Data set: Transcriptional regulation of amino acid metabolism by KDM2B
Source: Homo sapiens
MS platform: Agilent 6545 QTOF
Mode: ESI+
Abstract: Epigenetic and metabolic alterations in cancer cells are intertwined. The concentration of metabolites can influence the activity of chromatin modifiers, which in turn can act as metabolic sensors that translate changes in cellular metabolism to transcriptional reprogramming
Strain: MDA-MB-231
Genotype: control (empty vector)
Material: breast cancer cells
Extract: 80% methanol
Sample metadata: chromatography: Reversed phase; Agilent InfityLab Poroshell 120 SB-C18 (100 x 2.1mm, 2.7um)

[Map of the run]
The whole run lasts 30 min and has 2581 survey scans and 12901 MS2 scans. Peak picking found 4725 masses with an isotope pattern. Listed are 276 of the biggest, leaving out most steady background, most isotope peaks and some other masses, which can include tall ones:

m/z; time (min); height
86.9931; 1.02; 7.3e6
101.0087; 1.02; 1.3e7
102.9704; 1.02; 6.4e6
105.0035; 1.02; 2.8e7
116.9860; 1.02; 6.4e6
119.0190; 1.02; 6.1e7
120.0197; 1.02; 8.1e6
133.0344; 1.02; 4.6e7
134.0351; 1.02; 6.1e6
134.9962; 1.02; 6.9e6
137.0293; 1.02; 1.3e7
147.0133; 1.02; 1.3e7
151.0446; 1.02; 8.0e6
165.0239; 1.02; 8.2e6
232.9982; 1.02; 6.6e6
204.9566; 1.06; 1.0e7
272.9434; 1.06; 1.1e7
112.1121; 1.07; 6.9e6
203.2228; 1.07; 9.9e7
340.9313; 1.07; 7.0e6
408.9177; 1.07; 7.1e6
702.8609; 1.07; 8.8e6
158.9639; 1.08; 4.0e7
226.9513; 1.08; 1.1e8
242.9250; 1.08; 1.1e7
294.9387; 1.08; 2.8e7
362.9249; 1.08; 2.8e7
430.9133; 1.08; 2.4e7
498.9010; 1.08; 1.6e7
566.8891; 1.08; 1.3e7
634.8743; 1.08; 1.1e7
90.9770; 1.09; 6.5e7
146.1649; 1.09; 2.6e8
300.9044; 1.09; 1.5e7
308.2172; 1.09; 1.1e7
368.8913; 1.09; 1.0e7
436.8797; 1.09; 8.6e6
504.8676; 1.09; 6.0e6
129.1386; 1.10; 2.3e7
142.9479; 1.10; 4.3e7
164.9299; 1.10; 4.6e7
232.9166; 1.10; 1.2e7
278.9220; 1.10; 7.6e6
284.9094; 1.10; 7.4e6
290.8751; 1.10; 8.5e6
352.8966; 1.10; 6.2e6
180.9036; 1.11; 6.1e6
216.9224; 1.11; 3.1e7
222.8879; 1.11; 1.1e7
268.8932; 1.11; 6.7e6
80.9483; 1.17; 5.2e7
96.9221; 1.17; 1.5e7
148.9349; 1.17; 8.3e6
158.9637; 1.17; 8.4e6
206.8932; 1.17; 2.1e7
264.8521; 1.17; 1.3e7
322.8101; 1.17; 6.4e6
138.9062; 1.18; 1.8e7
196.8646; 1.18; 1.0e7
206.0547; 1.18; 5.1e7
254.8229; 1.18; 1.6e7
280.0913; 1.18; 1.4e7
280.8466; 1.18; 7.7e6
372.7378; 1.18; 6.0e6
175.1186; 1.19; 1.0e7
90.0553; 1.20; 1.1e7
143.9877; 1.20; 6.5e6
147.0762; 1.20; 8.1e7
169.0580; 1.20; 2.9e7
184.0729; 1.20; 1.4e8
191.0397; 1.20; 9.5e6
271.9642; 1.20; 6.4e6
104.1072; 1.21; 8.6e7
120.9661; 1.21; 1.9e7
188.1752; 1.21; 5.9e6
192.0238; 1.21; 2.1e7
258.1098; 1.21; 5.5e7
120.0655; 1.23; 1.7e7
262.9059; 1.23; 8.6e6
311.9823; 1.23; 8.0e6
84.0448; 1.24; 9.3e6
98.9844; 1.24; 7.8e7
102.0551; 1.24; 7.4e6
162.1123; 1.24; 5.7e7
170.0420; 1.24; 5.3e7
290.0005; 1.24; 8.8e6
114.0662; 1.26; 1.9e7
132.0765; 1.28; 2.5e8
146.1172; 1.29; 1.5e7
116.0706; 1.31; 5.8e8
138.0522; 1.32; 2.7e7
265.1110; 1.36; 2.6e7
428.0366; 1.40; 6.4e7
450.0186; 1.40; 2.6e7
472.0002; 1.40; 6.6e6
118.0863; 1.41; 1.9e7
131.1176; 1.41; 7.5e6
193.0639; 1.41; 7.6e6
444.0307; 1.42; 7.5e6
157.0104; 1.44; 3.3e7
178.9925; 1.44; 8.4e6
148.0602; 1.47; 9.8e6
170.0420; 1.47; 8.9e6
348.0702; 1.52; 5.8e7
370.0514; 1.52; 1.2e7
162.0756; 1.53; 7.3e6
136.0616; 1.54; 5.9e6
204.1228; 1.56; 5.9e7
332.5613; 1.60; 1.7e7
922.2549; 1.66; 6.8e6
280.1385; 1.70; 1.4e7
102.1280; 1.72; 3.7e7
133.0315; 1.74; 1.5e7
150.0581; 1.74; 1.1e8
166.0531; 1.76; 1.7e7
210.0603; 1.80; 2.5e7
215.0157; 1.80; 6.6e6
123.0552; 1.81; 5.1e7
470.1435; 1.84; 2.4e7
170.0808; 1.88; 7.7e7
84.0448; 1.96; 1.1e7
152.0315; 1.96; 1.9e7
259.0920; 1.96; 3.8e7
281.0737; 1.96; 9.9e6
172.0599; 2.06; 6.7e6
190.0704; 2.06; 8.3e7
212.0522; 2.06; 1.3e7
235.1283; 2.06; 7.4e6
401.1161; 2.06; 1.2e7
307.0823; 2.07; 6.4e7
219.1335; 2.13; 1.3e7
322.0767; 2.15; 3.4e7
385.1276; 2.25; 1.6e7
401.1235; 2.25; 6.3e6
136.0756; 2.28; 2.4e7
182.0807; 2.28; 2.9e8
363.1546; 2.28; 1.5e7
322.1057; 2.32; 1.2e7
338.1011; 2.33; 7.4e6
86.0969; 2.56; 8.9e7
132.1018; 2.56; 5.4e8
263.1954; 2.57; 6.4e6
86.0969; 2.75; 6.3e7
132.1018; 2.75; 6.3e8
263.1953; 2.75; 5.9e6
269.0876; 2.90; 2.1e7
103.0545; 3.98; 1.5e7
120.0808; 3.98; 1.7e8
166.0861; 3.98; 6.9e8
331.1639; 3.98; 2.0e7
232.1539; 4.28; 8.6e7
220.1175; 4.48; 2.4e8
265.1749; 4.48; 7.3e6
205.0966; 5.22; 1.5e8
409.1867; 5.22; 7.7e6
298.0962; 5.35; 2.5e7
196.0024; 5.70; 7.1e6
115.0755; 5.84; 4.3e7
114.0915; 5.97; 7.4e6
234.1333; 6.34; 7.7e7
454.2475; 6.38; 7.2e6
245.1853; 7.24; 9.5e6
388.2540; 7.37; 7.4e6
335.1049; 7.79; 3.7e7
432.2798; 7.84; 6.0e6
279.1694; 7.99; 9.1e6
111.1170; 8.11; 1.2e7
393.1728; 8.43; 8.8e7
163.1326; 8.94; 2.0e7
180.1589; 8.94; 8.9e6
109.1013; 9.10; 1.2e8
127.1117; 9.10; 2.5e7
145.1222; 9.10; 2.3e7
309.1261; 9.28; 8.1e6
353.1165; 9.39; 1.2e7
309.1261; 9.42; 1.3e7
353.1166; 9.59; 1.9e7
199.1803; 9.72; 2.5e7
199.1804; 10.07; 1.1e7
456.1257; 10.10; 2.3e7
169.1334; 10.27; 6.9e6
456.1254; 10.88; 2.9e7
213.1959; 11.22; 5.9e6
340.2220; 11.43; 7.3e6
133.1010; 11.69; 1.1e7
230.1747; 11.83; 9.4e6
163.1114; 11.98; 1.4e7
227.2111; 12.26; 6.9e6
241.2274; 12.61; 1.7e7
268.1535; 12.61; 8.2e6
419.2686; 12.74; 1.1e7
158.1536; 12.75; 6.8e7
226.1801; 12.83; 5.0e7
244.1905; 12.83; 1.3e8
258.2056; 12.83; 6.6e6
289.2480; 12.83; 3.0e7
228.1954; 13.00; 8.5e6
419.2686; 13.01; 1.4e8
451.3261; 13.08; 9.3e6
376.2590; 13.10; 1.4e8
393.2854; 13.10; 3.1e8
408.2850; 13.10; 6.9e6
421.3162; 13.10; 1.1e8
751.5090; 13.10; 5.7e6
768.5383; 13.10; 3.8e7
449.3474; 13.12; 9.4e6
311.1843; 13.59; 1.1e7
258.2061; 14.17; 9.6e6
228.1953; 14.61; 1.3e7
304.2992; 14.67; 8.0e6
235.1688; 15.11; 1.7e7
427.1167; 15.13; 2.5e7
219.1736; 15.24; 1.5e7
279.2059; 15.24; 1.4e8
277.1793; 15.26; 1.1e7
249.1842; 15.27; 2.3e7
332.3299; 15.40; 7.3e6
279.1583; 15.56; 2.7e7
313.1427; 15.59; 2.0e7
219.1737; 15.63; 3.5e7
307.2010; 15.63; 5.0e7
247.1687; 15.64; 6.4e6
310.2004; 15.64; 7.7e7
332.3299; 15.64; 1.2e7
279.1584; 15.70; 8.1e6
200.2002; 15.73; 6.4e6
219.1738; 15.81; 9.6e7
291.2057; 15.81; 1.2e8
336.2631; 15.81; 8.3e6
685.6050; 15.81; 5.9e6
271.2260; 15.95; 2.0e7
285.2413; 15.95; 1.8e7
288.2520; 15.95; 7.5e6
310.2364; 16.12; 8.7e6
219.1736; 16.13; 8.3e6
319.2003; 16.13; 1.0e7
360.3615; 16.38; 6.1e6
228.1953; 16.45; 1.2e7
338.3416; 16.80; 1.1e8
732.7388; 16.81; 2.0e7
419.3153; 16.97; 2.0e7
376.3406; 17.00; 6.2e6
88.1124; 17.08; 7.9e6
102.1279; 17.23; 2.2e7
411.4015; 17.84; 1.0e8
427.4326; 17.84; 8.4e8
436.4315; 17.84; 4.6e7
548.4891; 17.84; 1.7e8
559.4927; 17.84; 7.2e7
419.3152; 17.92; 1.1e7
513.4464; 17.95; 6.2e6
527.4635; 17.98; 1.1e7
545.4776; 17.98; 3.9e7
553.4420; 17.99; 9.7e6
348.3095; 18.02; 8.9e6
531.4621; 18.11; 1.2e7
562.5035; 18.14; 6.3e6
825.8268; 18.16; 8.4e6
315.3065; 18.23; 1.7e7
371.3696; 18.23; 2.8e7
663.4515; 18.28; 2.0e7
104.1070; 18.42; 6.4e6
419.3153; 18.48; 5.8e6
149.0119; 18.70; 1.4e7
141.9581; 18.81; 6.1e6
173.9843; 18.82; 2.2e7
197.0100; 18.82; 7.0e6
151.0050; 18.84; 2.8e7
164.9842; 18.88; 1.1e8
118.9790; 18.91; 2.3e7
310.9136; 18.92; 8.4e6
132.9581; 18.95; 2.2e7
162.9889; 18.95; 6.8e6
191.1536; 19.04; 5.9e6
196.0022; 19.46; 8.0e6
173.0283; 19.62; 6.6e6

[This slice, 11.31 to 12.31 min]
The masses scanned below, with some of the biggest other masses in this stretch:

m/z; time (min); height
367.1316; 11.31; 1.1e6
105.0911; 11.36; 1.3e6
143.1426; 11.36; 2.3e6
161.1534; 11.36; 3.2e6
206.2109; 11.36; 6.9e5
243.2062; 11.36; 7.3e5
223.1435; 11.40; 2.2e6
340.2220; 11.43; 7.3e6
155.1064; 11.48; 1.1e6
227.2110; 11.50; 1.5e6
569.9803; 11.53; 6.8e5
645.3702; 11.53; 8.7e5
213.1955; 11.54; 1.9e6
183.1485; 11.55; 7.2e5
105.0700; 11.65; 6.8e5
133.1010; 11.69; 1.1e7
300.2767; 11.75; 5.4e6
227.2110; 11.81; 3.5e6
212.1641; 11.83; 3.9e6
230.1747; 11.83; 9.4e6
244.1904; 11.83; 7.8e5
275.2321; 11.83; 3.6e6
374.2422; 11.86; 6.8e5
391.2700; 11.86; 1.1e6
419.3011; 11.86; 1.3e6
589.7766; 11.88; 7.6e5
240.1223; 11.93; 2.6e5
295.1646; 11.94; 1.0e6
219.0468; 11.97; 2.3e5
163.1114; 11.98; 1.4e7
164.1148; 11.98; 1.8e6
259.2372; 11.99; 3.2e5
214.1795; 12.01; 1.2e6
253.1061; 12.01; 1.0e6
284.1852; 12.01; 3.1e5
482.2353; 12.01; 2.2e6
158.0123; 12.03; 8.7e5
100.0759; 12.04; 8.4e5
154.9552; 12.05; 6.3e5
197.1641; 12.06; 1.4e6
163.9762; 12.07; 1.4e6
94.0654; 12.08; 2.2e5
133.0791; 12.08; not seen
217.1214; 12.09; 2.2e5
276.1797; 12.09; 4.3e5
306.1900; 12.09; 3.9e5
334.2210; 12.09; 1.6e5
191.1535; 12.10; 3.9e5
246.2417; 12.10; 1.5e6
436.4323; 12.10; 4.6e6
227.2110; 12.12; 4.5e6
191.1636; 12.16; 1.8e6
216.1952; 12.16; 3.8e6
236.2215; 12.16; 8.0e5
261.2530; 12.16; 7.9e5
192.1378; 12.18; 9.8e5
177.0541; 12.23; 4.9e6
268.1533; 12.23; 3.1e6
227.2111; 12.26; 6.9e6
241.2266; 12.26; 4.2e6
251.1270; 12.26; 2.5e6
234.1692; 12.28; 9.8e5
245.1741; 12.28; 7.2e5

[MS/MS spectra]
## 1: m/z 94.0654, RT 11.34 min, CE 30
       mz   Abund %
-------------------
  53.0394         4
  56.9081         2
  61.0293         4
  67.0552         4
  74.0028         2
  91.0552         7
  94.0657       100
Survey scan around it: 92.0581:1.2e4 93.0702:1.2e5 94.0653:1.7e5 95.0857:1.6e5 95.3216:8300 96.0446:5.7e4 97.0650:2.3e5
Tentative composition C6H8N+.

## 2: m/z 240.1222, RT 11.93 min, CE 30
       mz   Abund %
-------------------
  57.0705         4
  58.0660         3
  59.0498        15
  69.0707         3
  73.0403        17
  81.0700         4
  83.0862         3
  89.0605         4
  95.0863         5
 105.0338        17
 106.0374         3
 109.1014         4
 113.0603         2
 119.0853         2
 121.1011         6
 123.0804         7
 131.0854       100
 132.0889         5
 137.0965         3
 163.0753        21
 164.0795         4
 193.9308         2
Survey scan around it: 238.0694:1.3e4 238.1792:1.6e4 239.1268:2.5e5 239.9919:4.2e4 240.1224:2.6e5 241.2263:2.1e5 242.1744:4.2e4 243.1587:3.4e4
Ion C12H18NO4+, likely [M+NH4]+ of C12H14O4; structure open.
Peak assignments:
  m/z 163.0753 C10H11O2+
  m/z 131.0854 C10H11+
  m/z 123.0804 C8H11O+
  m/z 121.1011 C9H13+
  m/z 109.1014 C8H13+
  m/z 105.0338 C7H5O+
  m/z 95.0863 C7H11+
  m/z 89.0605 C4H9O2+
  m/z 59.0498 C3H7O+
  m/z 57.0705 C4H9+

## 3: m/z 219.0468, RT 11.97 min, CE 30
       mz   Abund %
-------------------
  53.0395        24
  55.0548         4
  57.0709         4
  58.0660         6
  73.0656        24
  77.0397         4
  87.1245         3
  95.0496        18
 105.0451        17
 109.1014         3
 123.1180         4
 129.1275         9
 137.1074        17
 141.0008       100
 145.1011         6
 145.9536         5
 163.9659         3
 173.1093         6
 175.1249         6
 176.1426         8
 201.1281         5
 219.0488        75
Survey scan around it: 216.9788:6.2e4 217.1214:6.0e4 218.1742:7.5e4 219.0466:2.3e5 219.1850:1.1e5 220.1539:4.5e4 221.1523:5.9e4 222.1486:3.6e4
Likely Diphenylsulfone, O=S(=O)(c1ccccc1)c1ccccc1 (C12H10O2S, [M+H]+). Likely class: Benzene and substituted derivatives. This scan alone may not settle the call.
Peak assignments:
  m/z 219.0488 precursor
  m/z 141.0008 C6H5O2S+ (piece *S(=O)(=O)c1ccccc1)
  m/z 95.0496 C6H7O+
  m/z 53.0395 C4H5+
Structure candidates for C12H10O2S [M+H]+, most likely first:
  Diphenylsulfone, O=S(=O)(c1ccccc1)c1ccccc1 84%
  something else 16%

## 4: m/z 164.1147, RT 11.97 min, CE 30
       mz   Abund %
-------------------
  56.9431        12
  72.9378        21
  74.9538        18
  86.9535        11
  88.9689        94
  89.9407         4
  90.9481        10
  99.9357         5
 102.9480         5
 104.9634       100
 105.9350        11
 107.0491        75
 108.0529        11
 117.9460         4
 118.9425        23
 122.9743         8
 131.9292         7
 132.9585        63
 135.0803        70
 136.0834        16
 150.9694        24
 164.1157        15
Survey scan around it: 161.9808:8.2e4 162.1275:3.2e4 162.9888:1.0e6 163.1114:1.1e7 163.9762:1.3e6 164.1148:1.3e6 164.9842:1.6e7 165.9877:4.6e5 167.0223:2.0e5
The ion is C11H15O+. The selected precursor is its M+1 isotope peak. The spectrum may be mixed.

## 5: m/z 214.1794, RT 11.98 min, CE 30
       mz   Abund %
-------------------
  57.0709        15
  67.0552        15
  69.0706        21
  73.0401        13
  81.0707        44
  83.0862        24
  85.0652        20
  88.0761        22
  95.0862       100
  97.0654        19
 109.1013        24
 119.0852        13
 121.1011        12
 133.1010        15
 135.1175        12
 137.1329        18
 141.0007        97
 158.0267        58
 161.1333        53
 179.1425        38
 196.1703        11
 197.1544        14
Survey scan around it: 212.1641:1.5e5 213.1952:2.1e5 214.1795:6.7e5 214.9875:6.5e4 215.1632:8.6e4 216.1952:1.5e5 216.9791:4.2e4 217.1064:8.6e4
The ion is C12H24NO2+.
Peak assignments:
  m/z 197.1544 C12H21O2+
  m/z 196.1703 C12H22NO+
  m/z 161.1333 C12H17+
  m/z 137.1329 C10H17+
  m/z 135.1175 C10H15+
  m/z 133.1010 C10H13+
  m/z 121.1011 C9H13+
  m/z 119.0852 C9H11+
  m/z 109.1013 C8H13+
  m/z 97.0654 C6H9O+
  m/z 95.0862 C7H11+
  m/z 85.0652 C5H9O+
  m/z 83.0862 C6H11+
  m/z 81.0707 C6H9+
  m/z 69.0706 C5H9+
  m/z 67.0552 C5H7+
  m/z 57.0709 C4H9+

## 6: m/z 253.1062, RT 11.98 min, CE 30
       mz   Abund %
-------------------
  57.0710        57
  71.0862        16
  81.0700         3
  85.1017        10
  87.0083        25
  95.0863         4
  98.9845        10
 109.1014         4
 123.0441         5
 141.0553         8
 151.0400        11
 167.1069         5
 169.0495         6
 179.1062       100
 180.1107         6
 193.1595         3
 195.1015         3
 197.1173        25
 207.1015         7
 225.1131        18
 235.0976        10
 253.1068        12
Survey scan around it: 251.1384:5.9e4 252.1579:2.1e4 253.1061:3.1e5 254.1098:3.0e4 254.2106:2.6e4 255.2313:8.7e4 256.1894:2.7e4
Tentative composition C13H17O5+. The call may need more than this one scan.
Peak assignments:
  m/z 253.1068 precursor
  m/z 235.0976 C13H15O4+
  m/z 225.1131 C12H17O4+
  m/z 207.1015 C12H15O3+
  m/z 197.1173 C11H17O3+
  m/z 169.0495 C8H9O4+
  m/z 167.1069 C10H15O2+
  m/z 151.0400 C8H7O3+
  m/z 141.0553 C7H9O3+
  m/z 123.0441 C7H7O2+
  m/z 95.0863 C7H11+
  m/z 87.0083 C3H3O3+
  m/z 85.1017 C6H13+
  m/z 71.0862 C5H11+
  m/z 57.0710 C4H9+
Structure candidates for C13H16O5 [M+H]+, most likely first:
  COc1cc(C=CC=O)ccc1OC(CO)CO 23%
  something else 77%

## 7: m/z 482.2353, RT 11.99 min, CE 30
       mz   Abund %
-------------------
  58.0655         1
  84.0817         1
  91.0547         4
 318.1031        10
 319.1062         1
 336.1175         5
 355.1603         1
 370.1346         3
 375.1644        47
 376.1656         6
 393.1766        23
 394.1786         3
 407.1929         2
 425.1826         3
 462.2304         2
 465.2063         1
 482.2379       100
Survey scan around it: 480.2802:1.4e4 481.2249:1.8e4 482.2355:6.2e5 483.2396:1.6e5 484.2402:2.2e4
Tentative composition C26H30F2N5O2+.
Peak assignments:
  m/z 482.2379 precursor
  m/z 393.1766 C22H21F2N5+•
Structure candidates for C26H29F2N5O2 [M+H]+, most likely first:
  CC1CN(c2c(F)c(N)c3c(=O)c(C(=O)NCc4ccccc4)cn(C4CC4)c3c2F)CC(C)N1 (in silico) 16%
  something else 84%

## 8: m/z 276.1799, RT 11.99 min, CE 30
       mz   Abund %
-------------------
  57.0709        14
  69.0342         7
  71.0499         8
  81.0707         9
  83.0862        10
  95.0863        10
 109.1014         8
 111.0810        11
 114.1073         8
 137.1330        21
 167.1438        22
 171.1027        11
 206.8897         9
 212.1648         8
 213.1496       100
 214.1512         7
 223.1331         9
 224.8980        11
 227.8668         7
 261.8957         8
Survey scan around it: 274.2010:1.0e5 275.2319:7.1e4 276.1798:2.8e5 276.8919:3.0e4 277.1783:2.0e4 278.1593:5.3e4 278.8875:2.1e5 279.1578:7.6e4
Tentative composition C13H26NO5+.
Peak assignments:
  m/z 223.1331 C13H19O3+
  m/z 213.1496 C12H21O3+
  m/z 212.1648 C12H22NO2+
  m/z 171.1027 C9H15O3+
  m/z 167.1438 C11H19O+
  m/z 137.1330 C10H17+
  m/z 111.0810 C7H11O+
  m/z 109.1014 C8H13+
  m/z 95.0863 C7H11+
  m/z 83.0862 C6H11+
  m/z 81.0707 C6H9+
  m/z 71.0499 C4H7O+
  m/z 69.0342 C4H5O+
  m/z 57.0709 C4H9+

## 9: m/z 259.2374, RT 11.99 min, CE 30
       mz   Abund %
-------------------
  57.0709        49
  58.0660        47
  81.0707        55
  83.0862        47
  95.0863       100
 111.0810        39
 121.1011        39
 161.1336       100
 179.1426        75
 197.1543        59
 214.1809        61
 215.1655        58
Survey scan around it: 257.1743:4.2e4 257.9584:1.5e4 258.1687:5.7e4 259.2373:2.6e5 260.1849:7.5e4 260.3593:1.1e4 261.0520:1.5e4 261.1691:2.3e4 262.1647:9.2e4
Tentative composition C14H31N2O2+. This scan alone may not settle the call.
Peak assignments:
  m/z 214.1809 C12H24NO2+
  m/z 121.1011 C9H13+
  m/z 111.0810 C7H11O+
  m/z 95.0863 C7H11+
  m/z 83.0862 C6H11+
  m/z 81.0707 C6H9+
  m/z 58.0660 C3H8N+
  m/z 57.0709 C4H9+

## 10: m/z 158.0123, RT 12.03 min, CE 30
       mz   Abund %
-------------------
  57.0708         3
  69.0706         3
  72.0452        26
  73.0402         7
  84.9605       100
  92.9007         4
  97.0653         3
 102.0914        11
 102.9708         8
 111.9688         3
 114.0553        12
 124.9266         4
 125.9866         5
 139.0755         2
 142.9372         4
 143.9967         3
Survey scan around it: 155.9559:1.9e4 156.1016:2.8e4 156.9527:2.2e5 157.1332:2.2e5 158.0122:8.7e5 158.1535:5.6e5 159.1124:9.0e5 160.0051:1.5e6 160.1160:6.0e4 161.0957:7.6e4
No formula scored well. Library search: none.

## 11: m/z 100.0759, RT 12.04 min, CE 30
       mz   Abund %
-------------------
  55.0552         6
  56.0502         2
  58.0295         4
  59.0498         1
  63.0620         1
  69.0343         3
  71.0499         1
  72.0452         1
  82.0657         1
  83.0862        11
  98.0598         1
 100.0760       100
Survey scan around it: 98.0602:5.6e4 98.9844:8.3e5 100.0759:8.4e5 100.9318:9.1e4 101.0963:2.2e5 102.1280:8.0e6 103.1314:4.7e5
Tentative composition C5H10NO+.
Peak assignments:
  m/z 100.0760 precursor
  m/z 82.0657 C5H8N+
  m/z 72.0452 C3H6NO+
  m/z 71.0499 C4H7O+
  m/z 69.0343 C4H5O+
  m/z 59.0498 C3H7O+
  m/z 58.0295 C2H4NO+
  m/z 56.0502 C3H6N+
  m/z 55.0552 C4H7+

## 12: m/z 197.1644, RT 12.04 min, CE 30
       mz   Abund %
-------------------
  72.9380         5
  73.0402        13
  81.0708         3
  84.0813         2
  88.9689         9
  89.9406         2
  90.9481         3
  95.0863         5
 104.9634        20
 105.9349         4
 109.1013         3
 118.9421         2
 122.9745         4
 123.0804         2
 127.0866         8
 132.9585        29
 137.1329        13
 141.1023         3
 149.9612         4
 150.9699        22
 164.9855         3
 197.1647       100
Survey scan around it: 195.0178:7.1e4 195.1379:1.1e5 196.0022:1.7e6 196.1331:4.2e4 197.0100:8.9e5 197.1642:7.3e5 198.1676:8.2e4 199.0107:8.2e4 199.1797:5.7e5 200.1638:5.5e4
Tentative composition C11H21N2O+. The call may need more than this one scan. The spectrum may be mixed.

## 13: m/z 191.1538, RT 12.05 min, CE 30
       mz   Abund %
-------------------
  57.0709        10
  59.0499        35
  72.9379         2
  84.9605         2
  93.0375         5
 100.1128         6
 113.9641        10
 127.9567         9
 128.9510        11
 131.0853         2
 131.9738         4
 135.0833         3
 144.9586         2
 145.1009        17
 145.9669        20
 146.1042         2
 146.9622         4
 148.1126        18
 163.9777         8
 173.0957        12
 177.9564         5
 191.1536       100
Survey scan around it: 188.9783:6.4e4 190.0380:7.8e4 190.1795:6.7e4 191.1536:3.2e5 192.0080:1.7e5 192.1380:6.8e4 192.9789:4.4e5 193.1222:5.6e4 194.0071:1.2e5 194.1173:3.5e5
Small ions: 148.1126 C10H14N+, 100.1128 C6H14N+. No formula scored well. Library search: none.

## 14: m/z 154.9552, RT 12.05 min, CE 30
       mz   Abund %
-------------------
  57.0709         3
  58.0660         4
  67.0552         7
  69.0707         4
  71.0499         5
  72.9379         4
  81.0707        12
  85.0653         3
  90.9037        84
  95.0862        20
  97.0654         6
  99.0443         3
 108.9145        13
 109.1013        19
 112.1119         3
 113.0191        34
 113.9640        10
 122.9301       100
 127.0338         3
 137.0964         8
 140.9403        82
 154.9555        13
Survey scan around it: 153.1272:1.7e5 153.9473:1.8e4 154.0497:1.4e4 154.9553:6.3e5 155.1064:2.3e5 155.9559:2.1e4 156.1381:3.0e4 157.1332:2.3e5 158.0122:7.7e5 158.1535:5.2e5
Precursor loses CH4O to 122.9301, C2H6O to 108.9145. No formula scored well. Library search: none.

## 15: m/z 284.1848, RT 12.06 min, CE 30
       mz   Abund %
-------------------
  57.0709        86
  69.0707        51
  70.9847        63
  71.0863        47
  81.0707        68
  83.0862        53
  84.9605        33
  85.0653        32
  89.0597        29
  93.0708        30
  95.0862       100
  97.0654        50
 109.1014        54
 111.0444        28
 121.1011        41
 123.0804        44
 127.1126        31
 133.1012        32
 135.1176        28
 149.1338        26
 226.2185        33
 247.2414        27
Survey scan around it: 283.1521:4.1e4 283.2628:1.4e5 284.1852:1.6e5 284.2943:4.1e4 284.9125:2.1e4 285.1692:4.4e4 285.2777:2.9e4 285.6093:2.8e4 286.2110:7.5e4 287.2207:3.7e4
Ion C15H26NO4+, likely [M+NH4]+ of C15H22O4; structure open.
Peak assignments:
  m/z 149.1338 C11H17+
  m/z 135.1176 C10H15+
  m/z 133.1012 C10H13+
  m/z 127.1126 C8H15O+
  m/z 123.0804 C8H11O+
  m/z 121.1011 C9H13+
  m/z 111.0444 C6H7O2+
  m/z 109.1014 C8H13+
  m/z 97.0654 C6H9O+
  m/z 95.0862 C7H11+
  m/z 93.0708 C7H9+
  m/z 85.0653 C5H9O+
  m/z 83.0862 C6H11+
  m/z 81.0707 C6H9+
  m/z 71.0863 C5H11+
  m/z 69.0707 C5H9+
  m/z 57.0709 C4H9+

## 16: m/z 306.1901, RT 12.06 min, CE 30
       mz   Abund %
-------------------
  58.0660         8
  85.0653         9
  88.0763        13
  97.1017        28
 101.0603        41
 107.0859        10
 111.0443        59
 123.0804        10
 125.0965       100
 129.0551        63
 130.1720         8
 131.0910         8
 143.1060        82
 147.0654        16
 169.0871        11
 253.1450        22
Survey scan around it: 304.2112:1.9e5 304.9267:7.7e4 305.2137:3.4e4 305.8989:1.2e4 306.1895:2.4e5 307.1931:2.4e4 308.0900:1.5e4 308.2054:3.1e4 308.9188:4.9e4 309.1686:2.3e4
Ion C14H28NO6+, likely [M+NH4]+ of C14H24O6; structure open.
Peak assignments:
  m/z 253.1450 C14H21O4+
  m/z 147.0654 C6H11O4+
  m/z 129.0551 C6H9O3+
  m/z 125.0965 C8H13O+
  m/z 123.0804 C8H11O+
  m/z 111.0443 C6H7O2+
  m/z 107.0859 C8H11+
  m/z 101.0603 C5H9O2+
  m/z 97.1017 C7H13+
  m/z 85.0653 C5H9O+
Structure candidates for C14H24O6 [M+NH4]+, most likely first:
  2-butyl-2-ethyl-3,3-dihydroxy-1,4-dioxecane-5,10-dione, CCCCC1(CC)OC(=O)CCCCC(=O)OC1(O)O 8%
  Mono(2-ethyl-5-carboxypentyl) adipate, CCC(CCCC(=O)O)COC(=O)CCCCC(=O)O 7%
  2-hydroxy-2-(5-hydroxyheptyl)-1,3-dioxonane-4,9-dione, CCC(O)CCCCC1(O)OC(=O)CCCCC(=O)O1 5%
  2-hydroxy-2-(7-hydroxyheptan-3-yl)-1,3-dioxonane-4,9-dione, CCC(CCCCO)C1(O)OC(=O)CCCCC(=O)O1 5%
  O=C(O)CCCCCCCOC(=O)CCCCC(=O)O (in silico) 4%
  something else 71%

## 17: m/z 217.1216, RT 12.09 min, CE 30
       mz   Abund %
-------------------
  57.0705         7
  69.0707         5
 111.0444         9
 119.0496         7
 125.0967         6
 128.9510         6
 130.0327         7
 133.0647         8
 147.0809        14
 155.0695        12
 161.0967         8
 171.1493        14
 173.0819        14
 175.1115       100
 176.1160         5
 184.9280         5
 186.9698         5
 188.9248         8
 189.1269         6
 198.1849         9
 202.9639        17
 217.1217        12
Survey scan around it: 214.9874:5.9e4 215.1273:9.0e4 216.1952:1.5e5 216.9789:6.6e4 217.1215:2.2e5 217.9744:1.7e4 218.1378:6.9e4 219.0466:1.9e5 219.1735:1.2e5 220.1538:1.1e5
The ion is C14H17O2+.
Peak assignments:
  m/z 217.1217 precursor
  m/z 175.1115 C12H15O+
  m/z 161.0967 C11H13O+
  m/z 147.0809 C10H11O+
  m/z 133.0647 C9H9O+
  m/z 125.0967 C8H13O+
  m/z 119.0496 C8H7O+
  m/z 111.0444 C6H7O2+
  m/z 69.0707 C5H9+
  m/z 57.0705 C4H9+

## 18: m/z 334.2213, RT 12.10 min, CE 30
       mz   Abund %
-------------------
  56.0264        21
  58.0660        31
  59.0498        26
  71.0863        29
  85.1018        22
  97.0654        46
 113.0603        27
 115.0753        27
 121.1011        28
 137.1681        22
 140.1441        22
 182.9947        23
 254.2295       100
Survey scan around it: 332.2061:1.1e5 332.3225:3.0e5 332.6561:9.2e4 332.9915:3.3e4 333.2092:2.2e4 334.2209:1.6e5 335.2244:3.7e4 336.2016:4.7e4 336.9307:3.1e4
Tentative composition C16H32NO6+. This scan alone may not settle the call.
Peak assignments:
  m/z 140.1441 C9H18N+
  m/z 121.1011 C9H13+
  m/z 115.0753 C6H11O2+
  m/z 113.0603 C6H9O2+
  m/z 97.0654 C6H9O+
  m/z 85.1018 C6H13+
  m/z 71.0863 C5H11+
  m/z 59.0498 C3H7O+
  m/z 58.0660 C3H8N+

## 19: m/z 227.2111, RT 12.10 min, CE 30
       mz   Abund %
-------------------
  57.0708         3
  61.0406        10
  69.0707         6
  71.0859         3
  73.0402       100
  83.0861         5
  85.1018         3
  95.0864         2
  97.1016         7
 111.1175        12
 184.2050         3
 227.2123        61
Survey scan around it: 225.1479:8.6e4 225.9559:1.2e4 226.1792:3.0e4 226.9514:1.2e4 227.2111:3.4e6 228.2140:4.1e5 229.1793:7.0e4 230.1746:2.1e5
Ion C13H27N2O+, likely [M+H]+ of C13H26N2O; structure open.
Peak assignments:
  m/z 227.2123 precursor
  m/z 111.1175 C8H15+
  m/z 97.1016 C7H13+
  m/z 83.0861 C6H11+
  m/z 73.0402 C2H5N2O+
  m/z 69.0707 C5H9+

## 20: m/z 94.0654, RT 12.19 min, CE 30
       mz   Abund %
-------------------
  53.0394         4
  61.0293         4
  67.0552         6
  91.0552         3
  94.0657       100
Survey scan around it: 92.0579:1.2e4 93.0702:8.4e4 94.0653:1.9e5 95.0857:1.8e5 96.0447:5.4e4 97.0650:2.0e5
Tentative composition C6H8N+.
Peak assignments:
  m/z 94.0657 precursor
  m/z 67.0552 C5H7+
  m/z 53.0394 C4H5+

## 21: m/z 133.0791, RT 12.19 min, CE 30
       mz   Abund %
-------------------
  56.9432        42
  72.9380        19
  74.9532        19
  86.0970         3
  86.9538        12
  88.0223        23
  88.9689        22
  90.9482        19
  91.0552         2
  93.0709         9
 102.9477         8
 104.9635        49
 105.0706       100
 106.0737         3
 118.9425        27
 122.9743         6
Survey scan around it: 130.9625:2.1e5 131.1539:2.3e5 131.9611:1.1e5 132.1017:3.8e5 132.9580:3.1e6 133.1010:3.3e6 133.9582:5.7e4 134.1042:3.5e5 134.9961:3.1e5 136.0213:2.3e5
Tentative composition C5H13N2S+. Some main peaks are unassigned, so the spectrum may be mixed.

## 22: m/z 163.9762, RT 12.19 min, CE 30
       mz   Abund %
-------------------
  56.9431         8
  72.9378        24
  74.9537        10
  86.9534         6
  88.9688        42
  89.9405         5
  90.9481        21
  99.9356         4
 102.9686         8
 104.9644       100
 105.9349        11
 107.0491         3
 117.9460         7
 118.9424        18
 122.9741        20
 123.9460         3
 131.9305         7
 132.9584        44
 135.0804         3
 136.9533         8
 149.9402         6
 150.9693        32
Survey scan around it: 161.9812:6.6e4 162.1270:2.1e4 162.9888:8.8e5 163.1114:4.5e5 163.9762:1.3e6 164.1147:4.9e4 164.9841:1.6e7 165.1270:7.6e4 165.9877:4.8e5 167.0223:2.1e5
Likely inorganic or metal-containing ion.

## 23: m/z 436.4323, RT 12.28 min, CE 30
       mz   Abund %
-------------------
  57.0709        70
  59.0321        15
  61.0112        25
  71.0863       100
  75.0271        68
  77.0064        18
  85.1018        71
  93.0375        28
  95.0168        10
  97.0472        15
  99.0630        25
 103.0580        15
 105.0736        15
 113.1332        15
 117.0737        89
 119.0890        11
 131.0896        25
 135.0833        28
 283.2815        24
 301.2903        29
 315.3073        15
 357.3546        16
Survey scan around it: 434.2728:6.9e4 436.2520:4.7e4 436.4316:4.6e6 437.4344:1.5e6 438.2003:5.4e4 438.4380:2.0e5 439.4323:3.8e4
Small ions: 113.1332 C8H17+, 85.1018 C6H13+, 71.0863 C5H11+. No formula scored well. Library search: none.

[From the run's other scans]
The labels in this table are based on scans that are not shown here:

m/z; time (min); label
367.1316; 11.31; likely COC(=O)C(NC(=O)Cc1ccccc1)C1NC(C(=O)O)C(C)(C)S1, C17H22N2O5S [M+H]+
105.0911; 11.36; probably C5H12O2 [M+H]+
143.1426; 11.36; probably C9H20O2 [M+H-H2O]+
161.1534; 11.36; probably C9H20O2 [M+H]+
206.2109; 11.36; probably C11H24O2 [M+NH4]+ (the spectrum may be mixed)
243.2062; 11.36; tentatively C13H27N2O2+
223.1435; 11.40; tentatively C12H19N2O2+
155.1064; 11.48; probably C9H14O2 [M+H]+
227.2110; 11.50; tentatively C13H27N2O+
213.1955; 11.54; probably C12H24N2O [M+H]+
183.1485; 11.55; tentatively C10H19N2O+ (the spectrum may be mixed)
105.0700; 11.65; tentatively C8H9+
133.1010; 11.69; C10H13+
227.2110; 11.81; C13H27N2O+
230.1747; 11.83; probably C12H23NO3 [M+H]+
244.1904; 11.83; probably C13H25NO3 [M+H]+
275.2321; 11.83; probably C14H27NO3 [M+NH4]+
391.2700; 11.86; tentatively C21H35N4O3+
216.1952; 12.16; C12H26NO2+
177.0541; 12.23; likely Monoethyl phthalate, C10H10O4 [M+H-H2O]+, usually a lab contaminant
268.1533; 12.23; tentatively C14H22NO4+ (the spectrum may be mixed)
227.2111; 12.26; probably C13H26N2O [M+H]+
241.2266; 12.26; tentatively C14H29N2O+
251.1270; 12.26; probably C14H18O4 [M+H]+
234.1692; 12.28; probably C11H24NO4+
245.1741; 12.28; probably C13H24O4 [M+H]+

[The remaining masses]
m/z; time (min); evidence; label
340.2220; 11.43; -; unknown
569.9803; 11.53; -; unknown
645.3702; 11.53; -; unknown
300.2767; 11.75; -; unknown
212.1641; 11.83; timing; probably [M+H-H2O]+ of the molecule that gives 230.1747 (C12H23NO3)
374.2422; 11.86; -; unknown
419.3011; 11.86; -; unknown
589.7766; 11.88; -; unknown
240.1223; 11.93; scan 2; probably C12H14O4 [M+NH4]+
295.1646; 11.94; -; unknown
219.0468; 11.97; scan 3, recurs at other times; likely Diphenylsulfone, C12H10O2S [M+H]+, usually a lab contaminant (perhaps background, or a peak's tail)
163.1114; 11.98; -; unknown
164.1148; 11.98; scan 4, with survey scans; probably an isotope peak of 163.1114
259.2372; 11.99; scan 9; tentatively C14H31N2O2+
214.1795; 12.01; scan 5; C12H24NO2+
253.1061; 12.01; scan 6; tentatively C13H17O5+
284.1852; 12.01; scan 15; probably C15H22O4 [M+NH4]+
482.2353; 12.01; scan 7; tentatively C26H30F2N5O2+
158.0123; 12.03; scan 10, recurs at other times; unknown (perhaps background, or a peak's tail)
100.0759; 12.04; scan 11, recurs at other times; tentatively C5H10NO+ (perhaps background, or a peak's tail)
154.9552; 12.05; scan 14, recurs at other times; unknown (perhaps background, or a peak's tail)
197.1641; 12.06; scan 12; tentatively C11H21N2O+ (the spectrum may be mixed)
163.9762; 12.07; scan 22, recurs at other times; probably an inorganic or metal-containing ion (perhaps background, or a peak's tail)
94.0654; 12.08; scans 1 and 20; tentatively C6H8N+
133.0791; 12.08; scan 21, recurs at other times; tentatively C5H13N2S+ (the spectrum may be mixed) (not in the survey scan, so doubtful) (perhaps background, or a peak's tail)
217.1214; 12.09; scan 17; C14H17O2+
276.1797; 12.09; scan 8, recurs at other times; tentatively C13H26NO5+ (perhaps background, or a peak's tail)
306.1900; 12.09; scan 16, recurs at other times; probably C14H24O6 [M+NH4]+ (perhaps background, or a peak's tail)
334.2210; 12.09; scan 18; tentatively C16H32NO6+
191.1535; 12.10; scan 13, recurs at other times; unknown (perhaps background, or a peak's tail)
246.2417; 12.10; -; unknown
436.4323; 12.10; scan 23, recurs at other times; unknown (perhaps background, or a peak's tail)
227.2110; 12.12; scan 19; probably C13H26N2O [M+H]+
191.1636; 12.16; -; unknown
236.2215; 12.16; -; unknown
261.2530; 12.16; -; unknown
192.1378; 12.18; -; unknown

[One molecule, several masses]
- At 11.83 min, 2 masses probably come from one molecule, C12H23NO3: 230.1747 [M+H]+ and 212.1641 [M+H-H2O]+.